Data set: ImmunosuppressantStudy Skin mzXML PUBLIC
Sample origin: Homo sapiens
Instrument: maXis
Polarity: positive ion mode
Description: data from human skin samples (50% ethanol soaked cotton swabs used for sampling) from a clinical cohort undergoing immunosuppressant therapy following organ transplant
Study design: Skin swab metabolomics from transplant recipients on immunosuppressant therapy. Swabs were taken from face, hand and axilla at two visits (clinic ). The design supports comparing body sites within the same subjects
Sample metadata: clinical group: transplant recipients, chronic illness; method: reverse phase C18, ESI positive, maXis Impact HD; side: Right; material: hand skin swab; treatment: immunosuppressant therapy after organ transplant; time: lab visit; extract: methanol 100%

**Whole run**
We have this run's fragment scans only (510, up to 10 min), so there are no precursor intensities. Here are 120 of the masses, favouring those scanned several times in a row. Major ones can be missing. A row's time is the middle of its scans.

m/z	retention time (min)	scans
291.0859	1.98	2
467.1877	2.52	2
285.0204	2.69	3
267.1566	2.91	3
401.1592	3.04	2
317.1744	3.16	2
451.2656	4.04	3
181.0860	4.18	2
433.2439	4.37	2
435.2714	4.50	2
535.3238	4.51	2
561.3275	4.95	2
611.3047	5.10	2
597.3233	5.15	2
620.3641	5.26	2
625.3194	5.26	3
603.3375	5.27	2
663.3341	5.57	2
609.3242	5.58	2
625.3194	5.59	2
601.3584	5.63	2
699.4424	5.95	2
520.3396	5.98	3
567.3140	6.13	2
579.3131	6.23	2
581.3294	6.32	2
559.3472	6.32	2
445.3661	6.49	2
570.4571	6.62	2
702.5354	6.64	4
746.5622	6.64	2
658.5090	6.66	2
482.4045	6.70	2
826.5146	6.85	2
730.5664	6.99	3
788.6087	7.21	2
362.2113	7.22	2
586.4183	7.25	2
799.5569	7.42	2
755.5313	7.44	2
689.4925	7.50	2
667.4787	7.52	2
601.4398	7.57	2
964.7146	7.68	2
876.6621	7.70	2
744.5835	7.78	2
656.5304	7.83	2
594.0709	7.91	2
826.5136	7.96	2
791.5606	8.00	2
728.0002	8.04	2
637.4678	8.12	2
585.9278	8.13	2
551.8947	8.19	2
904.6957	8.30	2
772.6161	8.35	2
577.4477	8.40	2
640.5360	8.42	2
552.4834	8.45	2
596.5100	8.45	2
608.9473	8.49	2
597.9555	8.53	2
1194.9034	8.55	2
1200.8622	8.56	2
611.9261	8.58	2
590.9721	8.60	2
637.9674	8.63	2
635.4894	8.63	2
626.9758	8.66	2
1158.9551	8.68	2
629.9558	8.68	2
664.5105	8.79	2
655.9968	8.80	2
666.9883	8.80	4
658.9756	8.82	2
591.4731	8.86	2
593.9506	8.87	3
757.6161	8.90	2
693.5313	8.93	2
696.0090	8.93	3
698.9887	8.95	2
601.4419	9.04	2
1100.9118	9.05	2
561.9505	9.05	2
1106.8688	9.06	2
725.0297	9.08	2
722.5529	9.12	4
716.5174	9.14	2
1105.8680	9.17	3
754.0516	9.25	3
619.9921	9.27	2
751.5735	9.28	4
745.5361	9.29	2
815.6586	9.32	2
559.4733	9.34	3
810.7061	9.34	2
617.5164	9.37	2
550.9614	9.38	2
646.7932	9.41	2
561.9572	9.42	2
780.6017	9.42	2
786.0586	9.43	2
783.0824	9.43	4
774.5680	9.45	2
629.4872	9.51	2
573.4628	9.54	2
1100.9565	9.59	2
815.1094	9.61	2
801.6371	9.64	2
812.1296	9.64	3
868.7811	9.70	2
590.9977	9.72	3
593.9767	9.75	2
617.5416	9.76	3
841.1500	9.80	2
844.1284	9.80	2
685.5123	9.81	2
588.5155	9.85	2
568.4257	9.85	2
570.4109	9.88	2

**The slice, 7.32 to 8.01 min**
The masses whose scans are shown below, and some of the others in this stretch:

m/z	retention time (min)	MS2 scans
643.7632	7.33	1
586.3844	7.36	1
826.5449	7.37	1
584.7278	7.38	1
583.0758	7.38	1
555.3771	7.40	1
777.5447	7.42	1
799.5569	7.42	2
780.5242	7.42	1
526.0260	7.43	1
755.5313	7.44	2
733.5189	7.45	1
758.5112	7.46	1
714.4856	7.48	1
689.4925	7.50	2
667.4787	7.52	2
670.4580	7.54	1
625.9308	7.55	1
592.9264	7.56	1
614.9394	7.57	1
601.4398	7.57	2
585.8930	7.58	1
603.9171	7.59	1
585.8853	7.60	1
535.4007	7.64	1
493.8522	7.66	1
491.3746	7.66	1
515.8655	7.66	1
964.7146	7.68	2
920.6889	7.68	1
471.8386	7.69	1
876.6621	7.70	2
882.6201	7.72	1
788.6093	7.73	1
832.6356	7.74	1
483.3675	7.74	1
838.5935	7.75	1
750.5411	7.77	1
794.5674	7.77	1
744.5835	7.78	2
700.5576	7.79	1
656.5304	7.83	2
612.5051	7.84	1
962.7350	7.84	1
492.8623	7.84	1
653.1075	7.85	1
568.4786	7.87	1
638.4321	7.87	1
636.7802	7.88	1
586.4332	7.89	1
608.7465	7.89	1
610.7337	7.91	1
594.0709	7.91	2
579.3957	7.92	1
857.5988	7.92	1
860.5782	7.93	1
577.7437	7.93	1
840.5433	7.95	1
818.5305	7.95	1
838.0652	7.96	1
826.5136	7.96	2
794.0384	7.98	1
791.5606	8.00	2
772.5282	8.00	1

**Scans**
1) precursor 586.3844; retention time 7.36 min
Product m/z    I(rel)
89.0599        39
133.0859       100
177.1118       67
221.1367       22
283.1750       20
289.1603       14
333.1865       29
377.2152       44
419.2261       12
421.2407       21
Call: By mass alone: 89.0599 C4H9O2+. Commonly read as 89.0599 (polyethylene glycol unit), though other structures fit.

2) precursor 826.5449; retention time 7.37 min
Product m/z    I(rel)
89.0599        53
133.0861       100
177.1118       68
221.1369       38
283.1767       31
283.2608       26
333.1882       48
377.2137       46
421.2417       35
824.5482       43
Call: Best ion formula, uncertain: C41H81NO13P+. This spectrum alone may not be enough to confirm it.
Annotated peaks: 89.0599: C4H9O2+; 133.0861: C6H13O3+; 177.1118: C8H17O4+; 283.1767: C12H27O7+; 421.2417: C20H37O9+

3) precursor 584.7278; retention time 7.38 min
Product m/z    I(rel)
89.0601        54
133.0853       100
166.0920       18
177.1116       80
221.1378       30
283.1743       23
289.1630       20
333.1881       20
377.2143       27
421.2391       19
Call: By mass alone: 89.0601 C4H9O2+. Commonly read as 89.0601 (polyethylene glycol unit), though other structures fit.

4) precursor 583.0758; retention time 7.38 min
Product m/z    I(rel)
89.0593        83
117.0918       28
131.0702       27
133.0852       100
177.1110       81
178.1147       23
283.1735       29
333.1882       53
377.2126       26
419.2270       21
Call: By mass alone: 117.0918 C6H13O2+, 89.0593 C4H9O2+. Commonly read as 89.0593 (polyethylene glycol unit), though other structures fit.

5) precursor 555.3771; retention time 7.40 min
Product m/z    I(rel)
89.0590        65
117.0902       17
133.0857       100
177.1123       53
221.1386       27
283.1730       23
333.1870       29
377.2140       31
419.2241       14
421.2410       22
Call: By mass alone: 89.0590 C4H9O2+. Commonly read as 89.0590 (polyethylene glycol unit), though other structures fit.

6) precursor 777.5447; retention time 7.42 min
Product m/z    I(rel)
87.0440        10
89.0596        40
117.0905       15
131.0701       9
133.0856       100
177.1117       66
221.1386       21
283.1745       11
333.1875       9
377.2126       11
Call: By mass alone: 89.0596 C4H9O2+, 87.0440 C4H7O2+. Commonly read as 89.0596 (polyethylene glycol unit), though other structures fit.

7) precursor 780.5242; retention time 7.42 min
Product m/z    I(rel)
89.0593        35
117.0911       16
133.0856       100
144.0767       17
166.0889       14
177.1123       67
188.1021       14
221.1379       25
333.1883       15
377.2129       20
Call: By mass alone: 89.0593 C4H9O2+. Commonly read as 89.0593 (polyethylene glycol unit), though other structures fit.

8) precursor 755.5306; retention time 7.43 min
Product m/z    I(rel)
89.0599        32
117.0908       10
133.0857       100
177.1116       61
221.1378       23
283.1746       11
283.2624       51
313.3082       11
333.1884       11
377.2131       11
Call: By mass alone: 89.0599 C4H9O2+. Commonly read as 89.0599 (polyethylene glycol unit), though other structures fit.

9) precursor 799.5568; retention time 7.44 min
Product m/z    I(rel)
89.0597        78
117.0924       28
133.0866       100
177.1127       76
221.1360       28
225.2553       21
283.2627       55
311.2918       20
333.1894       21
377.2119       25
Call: By mass alone: 133.0866 C6H13O3+, 89.0597 C4H9O2+. Commonly read as 133.0866 (polyethylene glycol unit), 89.0597 (polyethylene glycol unit), though other structures fit.

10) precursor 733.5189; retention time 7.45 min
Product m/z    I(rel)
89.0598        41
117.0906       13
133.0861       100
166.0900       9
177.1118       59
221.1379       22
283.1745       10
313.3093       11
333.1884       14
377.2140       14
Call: By mass alone: 89.0598 C4H9O2+. Commonly read as 89.0598 (polyethylene glycol unit), though other structures fit.

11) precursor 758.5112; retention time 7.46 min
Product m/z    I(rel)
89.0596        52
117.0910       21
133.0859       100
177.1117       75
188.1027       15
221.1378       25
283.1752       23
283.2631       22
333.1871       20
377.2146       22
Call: By mass alone: 89.0596 C4H9O2+. Commonly read as 89.0596 (polyethylene glycol unit), though other structures fit.

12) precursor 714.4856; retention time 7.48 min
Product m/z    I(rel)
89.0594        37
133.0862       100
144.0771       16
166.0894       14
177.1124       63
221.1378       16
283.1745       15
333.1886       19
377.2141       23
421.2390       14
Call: By mass alone: 89.0594 C4H9O2+. Commonly read as 89.0594 (polyethylene glycol unit), though other structures fit.

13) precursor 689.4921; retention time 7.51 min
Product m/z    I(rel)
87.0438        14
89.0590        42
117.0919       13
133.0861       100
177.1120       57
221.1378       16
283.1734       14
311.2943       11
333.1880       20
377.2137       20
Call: By mass alone: 117.0919 C6H13O2+, 89.0590 C4H9O2+, 87.0438 C4H7O2+. Commonly read as 89.0590 (polyethylene glycol unit), though other structures fit.

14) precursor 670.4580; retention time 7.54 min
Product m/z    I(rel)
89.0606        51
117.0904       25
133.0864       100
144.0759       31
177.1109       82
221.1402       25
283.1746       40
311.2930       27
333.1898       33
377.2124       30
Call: By mass alone: 144.0759 C5H10N3O2+, 133.0864 C6H13O3+, 89.0606 C4H9O2+. Commonly read as 133.0864 (polyethylene glycol unit), 89.0606 (polyethylene glycol unit), though other structures fit.

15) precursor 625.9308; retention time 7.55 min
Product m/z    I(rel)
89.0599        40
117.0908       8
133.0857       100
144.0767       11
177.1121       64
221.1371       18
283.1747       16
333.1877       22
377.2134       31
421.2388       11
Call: By mass alone: 89.0599 C4H9O2+. Commonly read as 89.0599 (polyethylene glycol unit), though other structures fit.

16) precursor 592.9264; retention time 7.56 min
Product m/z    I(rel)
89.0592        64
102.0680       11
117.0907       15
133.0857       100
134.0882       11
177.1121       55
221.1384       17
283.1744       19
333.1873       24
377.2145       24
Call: By mass alone: 89.0592 C4H9O2+. Commonly read as 89.0592 (polyethylene glycol unit), though other structures fit.

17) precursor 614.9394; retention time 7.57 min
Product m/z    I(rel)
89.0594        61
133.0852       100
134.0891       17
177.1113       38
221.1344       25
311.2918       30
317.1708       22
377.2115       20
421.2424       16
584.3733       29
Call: By mass alone: 89.0594 C4H9O2+. Commonly read as 89.0594 (polyethylene glycol unit), though other structures fit.

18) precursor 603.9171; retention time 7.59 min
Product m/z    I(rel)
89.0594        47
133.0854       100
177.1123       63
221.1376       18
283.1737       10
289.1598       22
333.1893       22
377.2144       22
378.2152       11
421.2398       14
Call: By mass alone: 89.0594 C4H9O2+. Commonly read as 89.0594 (polyethylene glycol unit), though other structures fit.

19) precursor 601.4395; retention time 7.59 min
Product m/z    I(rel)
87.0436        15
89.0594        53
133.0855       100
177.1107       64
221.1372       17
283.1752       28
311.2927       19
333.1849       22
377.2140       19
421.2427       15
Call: By mass alone: 89.0594 C4H9O2+, 87.0436 C4H7O2+. Commonly read as 89.0594 (polyethylene glycol unit), though other structures fit.

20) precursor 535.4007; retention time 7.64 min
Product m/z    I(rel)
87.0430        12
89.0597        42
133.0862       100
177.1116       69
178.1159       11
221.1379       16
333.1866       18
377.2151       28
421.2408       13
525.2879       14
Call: Best ion formula, uncertain: C32H55O6+. A better scan would help confirm this.

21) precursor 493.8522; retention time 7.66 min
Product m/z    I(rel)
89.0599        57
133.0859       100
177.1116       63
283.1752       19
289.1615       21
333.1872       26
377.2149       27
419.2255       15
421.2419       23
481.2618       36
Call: By mass alone: 89.0599 C4H9O2+. Commonly read as 89.0599 (polyethylene glycol unit), though other structures fit.

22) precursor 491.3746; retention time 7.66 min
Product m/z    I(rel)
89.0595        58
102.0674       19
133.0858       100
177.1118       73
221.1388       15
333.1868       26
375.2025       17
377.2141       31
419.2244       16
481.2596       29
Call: Best ion formula, uncertain: C30H51O5+. A better scan would help confirm this.

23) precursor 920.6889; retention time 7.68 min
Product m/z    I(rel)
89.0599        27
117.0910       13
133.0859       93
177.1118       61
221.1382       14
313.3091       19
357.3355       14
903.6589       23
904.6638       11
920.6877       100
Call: Ion C46H98NO16+, likely [M+NH4]+ of C46H94O16; structure open.
Annotated peaks: 89.0599: C4H9O2+; 117.0910: C6H13O2+; 133.0859: C6H13O3+; 177.1118: C8H17O4+; 221.1382: C10H21O5+; 313.3091: C20H41O2+; 357.3355: C22H45O3+; 903.6589: C46H95O16+; 920.6877: C46H98NO16+ precursor
Ranked candidates for C46H94O16 [M+NH4]+: 22% CCCCCCCCCCCCCCCCOCCOCCOCCOCCOCCOCCOCCOCCOCCOCCOCCOCCOCCOCCOCCO; 78% something else

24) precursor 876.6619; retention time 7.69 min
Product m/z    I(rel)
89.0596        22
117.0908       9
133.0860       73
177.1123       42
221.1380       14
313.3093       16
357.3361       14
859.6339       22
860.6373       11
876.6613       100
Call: Tentatively CCCCCCCCCCCCCCCCOCCOCCOCCOCCOCCOCCOCCOCCOCCOCCOCCOCCOCCOCCO or a related isomer (C44H90O15, [M+NH4]+).
Annotated peaks: 89.0596: C4H9O2+; 117.0908: C6H13O2+; 133.0860: C6H13O3+; 177.1123: C8H17O4+; 221.1380: C10H21O5+; 313.3093: C20H41O2+; 357.3361: C22H45O3+; 859.6339: C44H91O15+; 876.6613: C44H94NO15+ precursor
Ranked candidates for C44H90O15 [M+NH4]+: 33% CCCCCCCCCCCCCCCCOCCOCCOCCOCCOCCOCCOCCOCCOCCOCCOCCOCCOCCOCCO; 67% something else

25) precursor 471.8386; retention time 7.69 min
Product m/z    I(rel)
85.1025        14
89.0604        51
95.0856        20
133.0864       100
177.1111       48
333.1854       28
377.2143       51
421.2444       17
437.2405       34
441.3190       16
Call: By mass alone: 133.0864 C6H13O3+, 95.0856 C7H11+, 89.0604 C4H9O2+. Commonly read as 133.0864 (polyethylene glycol unit), 89.0604 (polyethylene glycol unit), though other structures fit.

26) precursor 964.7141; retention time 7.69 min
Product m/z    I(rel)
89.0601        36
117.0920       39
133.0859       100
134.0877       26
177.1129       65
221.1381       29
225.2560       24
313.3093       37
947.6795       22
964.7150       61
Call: Best ion formula, uncertain: C48H102NO17+.
Annotated peaks: 89.0601: C4H9O2+; 117.0920: C6H13O2+; 133.0859: C6H13O3+; 177.1129: C8H17O4+; 221.1381: C10H21O5+; 313.3093: C20H41O2+; 964.7150: C48H102NO17+ precursor
Ranked candidates for C48H98O17 [M+NH4]+: 15% CCCCCCCCCCCCCCCCOCCOCCOCCOCCOCCOCCOCCOCCOCCOCCOCCOCCOCCOCCOCCOCCO; 85% something else

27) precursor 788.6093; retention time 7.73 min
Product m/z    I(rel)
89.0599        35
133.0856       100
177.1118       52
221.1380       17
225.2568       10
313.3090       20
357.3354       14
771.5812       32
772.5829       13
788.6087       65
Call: Tentatively CCCCCCCCCCCCCCCCOCCOCCOCCOCCOCCOCCOCCOCCOCCOCCOCCOCCO or a related isomer (C40H82O13, [M+NH4]+). Likely class: Organooxygen compounds.
Annotated peaks: 89.0599: C4H9O2+; 133.0856: C6H13O3+; 177.1118: C8H17O4+; 221.1380: C10H21O5+; 225.2568: C16H33+; 313.3090: C20H41O2+; 357.3354: C22H45O3+; 771.5812: C40H83O13+; 788.6087: C40H86NO13+ precursor
Ranked candidates for C40H82O13 [M+NH4]+: 38% CCCCCCCCCCCCCCCCOCCOCCOCCOCCOCCOCCOCCOCCOCCOCCOCCOCCO; 5% CCCCCCCCC(CCCCCC)COCCOCCOCCOCCOCCOCCOCCOCCOCCOCCOCCOCCO; 4% CCCCCCCCCCCCC(CC)COCCOCCOCCOCCOCCOCCOCCOCCOCCOCCOCCOCCO; 53% something else

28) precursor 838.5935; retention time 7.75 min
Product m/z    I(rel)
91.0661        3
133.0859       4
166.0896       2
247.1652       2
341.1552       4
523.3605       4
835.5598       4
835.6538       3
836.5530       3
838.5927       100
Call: Tentatively the lipid PS O-41:5 (C47H84NO9P, [M+H]+).
Annotated peaks: 341.1552: C24H21O2+; 838.5927: C47H85NO9P+ precursor

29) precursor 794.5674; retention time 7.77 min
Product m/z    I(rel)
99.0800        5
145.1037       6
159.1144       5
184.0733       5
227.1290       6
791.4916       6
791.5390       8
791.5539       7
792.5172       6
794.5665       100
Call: Precursor ion composition C45H81NO8P+; no structure assigned.
Annotated peaks: 99.0800: C6H11O+; 184.0733: C5H15NO4P+; 227.1290: C12H19O4+; 794.5665: C45H81NO8P+ precursor

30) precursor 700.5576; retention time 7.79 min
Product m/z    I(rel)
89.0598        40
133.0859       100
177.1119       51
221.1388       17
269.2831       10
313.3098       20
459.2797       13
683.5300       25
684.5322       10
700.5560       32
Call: Ion C36H78NO11+, likely [M+NH4]+ of C36H74O11; structure open. Likely class: Organooxygen compounds.
Annotated peaks: 89.0598: C4H9O2+; 133.0859: C6H13O3+; 177.1119: C8H17O4+; 221.1388: C10H21O5+; 269.2831: C18H37O+; 313.3098: C20H41O2+; 459.2797: C20H43O11+; 683.5300: C36H75O11+; 700.5560: C36H78NO11+ precursor
Ranked candidates for C36H74O11 [M+NH4]+: 44% CCCCCCCCCCCCCCCCOCCOCCOCCOCCOCCOCCOCCOCCOCCOCCO; 56% something else

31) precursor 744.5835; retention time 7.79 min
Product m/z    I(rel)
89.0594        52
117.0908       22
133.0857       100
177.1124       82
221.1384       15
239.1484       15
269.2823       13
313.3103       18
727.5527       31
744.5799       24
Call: Ion C38H82NO12+, likely [M+NH4]+ of C38H78O12; structure open.
Annotated peaks: 89.0594: C4H9O2+; 117.0908: C6H13O2+; 133.0857: C6H13O3+; 177.1124: C8H17O4+; 221.1384: C10H21O5+; 239.1484: C10H23O6+; 269.2823: C18H37O+; 313.3103: C20H41O2+; 727.5527: C38H79O12+; 744.5799: C38H82NO12+ precursor
Ranked candidates for C38H78O12 [M+NH4]+: 43% CCCCCCCCCCCCCCCCOCCOCCOCCOCCOCCOCCOCCOCCOCCOCCOCCO; 57% something else

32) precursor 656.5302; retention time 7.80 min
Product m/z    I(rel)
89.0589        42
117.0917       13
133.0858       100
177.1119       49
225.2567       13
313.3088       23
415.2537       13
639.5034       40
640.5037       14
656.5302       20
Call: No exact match. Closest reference: Polidocanol, CCCCCCCCCCCCOCCOCCOCCOCCOCCOCCOCCOCCOCCO ([M+NH4]+ 600.4681), shifted by +56.0626 (+C4H8). So [M+NH4]+ of C34H70O10. Most simply C4H8 more (longer chain), position undetermined. The formula is firmer than the structure.
Annotated peaks: 117.0917: C6H13O2+; 225.2567: C16H33+; 313.3088: C20H41O2+; 415.2537: C18H39O10+; 639.5034: C34H71O10+; 656.5302: C34H74NO10+ precursor

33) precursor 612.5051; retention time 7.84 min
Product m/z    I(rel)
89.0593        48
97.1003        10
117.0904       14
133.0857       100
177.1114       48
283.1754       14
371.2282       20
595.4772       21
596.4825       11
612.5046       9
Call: Ion C32H70NO9+, likely [M+NH4]+ of C32H66O9; structure open. Likely class: Organooxygen compounds.
Annotated peaks: 97.1003: C7H13+; 117.0904: C6H13O2+; 283.1754: C12H27O7+; 371.2282: C16H35O9+; 595.4772: C32H67O9+; 612.5046: C32H70NO9+ precursor
Ranked candidates for C32H66O9 [M+NH4]+: 48% CCCCCCCCCCCCCCCCOCCOCCOCCOCCOCCOCCOCCOCCO; 52% something else

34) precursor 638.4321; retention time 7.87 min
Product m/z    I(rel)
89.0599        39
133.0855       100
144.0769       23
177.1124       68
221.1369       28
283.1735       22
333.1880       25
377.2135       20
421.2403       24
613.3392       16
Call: By mass alone: 89.0599 C4H9O2+. Commonly read as 89.0599 (polyethylene glycol unit), though other structures fit.

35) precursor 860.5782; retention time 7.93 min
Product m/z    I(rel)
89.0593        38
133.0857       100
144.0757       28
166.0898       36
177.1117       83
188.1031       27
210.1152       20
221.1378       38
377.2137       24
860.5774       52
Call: By mass alone: 89.0593 C4H9O2+. Commonly read as 89.0593 (polyethylene glycol unit), though other structures fit.

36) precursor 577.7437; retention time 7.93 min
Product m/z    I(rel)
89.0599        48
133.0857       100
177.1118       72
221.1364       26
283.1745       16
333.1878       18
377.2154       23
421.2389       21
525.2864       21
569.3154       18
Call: By mass alone: 89.0599 C4H9O2+. Commonly read as 89.0599 (polyethylene glycol unit), though other structures fit.

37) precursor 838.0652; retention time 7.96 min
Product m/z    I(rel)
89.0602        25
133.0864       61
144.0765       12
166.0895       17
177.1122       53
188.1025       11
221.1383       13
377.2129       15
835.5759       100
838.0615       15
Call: By mass alone: 144.0765 C5H10N3O2+, 133.0864 C6H13O3+, 89.0602 C4H9O2+. Commonly read as 133.0864 (polyethylene glycol unit), 89.0602 (polyethylene glycol unit), though other structures fit.

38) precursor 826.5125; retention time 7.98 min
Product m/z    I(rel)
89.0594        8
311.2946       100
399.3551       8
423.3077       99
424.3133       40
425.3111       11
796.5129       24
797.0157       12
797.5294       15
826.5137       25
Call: By mass alone: 89.0594 C4H9O2+.

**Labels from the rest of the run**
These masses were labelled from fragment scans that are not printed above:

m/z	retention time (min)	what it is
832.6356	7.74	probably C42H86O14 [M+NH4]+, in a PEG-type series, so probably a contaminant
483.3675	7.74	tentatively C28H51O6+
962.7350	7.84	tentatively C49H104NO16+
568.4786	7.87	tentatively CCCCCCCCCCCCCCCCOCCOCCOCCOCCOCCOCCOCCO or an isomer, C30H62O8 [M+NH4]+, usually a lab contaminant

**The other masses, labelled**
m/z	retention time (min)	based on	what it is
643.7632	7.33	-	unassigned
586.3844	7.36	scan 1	unassigned
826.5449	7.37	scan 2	tentatively C41H81NO13P+
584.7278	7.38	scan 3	unassigned
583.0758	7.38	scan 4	unassigned
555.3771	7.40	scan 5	unassigned
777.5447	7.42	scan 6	unassigned
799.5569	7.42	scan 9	unassigned
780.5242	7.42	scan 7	unassigned
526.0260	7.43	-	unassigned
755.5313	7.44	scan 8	unassigned
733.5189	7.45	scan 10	unassigned
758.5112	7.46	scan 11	unassigned
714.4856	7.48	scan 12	unassigned
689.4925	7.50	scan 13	unassigned
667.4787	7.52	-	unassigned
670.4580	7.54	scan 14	unassigned
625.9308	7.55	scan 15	unassigned
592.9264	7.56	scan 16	unassigned
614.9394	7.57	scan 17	unassigned
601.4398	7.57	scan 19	unassigned
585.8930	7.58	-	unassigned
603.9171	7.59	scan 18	unassigned
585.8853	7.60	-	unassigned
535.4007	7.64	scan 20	tentatively C32H55O6+
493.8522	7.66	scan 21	unassigned
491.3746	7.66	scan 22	tentatively C30H51O5+
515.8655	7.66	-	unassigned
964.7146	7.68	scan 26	tentatively C48H102NO17+, in a PEG-type series, so probably a contaminant
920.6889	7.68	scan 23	probably C46H94O16 [M+NH4]+, in a PEG-type series, so probably a contaminant
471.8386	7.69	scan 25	unassigned
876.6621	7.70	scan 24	tentatively CCCCCCCCCCCCCCCCOCCOCCOCCOCCOCCOCCOCCOCCOCCOCCOCCOCCOCCOCCO or an isomer, C44H90O15 [M+NH4]+, usually a lab contaminant
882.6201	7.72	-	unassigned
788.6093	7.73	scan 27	tentatively CCCCCCCCCCCCCCCCOCCOCCOCCOCCOCCOCCOCCOCCOCCOCCOCCOCCO or an isomer, C40H82O13 [M+NH4]+, usually a lab contaminant
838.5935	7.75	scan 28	tentatively PS O-41:5, C47H84NO9P [M+H]+
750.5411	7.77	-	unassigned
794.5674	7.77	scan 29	C45H81NO8P+
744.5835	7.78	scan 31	probably C38H78O12 [M+NH4]+, in a PEG-type series, so probably a contaminant
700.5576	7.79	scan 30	probably C36H74O11 [M+NH4]+, in a PEG-type series, so probably a contaminant
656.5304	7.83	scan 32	probably C34H70O10 [M+NH4]+, in a PEG-type series, so probably a contaminant
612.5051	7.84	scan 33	probably C32H66O9 [M+NH4]+, in a PEG-type series, so probably a contaminant
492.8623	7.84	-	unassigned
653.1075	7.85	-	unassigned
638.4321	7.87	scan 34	unassigned
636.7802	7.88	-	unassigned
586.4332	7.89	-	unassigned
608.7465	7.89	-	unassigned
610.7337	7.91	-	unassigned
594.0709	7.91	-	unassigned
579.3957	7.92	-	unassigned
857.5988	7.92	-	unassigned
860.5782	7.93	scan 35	unassigned
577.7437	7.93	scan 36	unassigned
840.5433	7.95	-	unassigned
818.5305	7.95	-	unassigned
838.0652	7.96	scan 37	unassigned
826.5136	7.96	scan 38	unassigned
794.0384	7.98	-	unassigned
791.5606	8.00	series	likely a PEG-type polymer or detergent, in a series 44.026 Da apart in neutral mass
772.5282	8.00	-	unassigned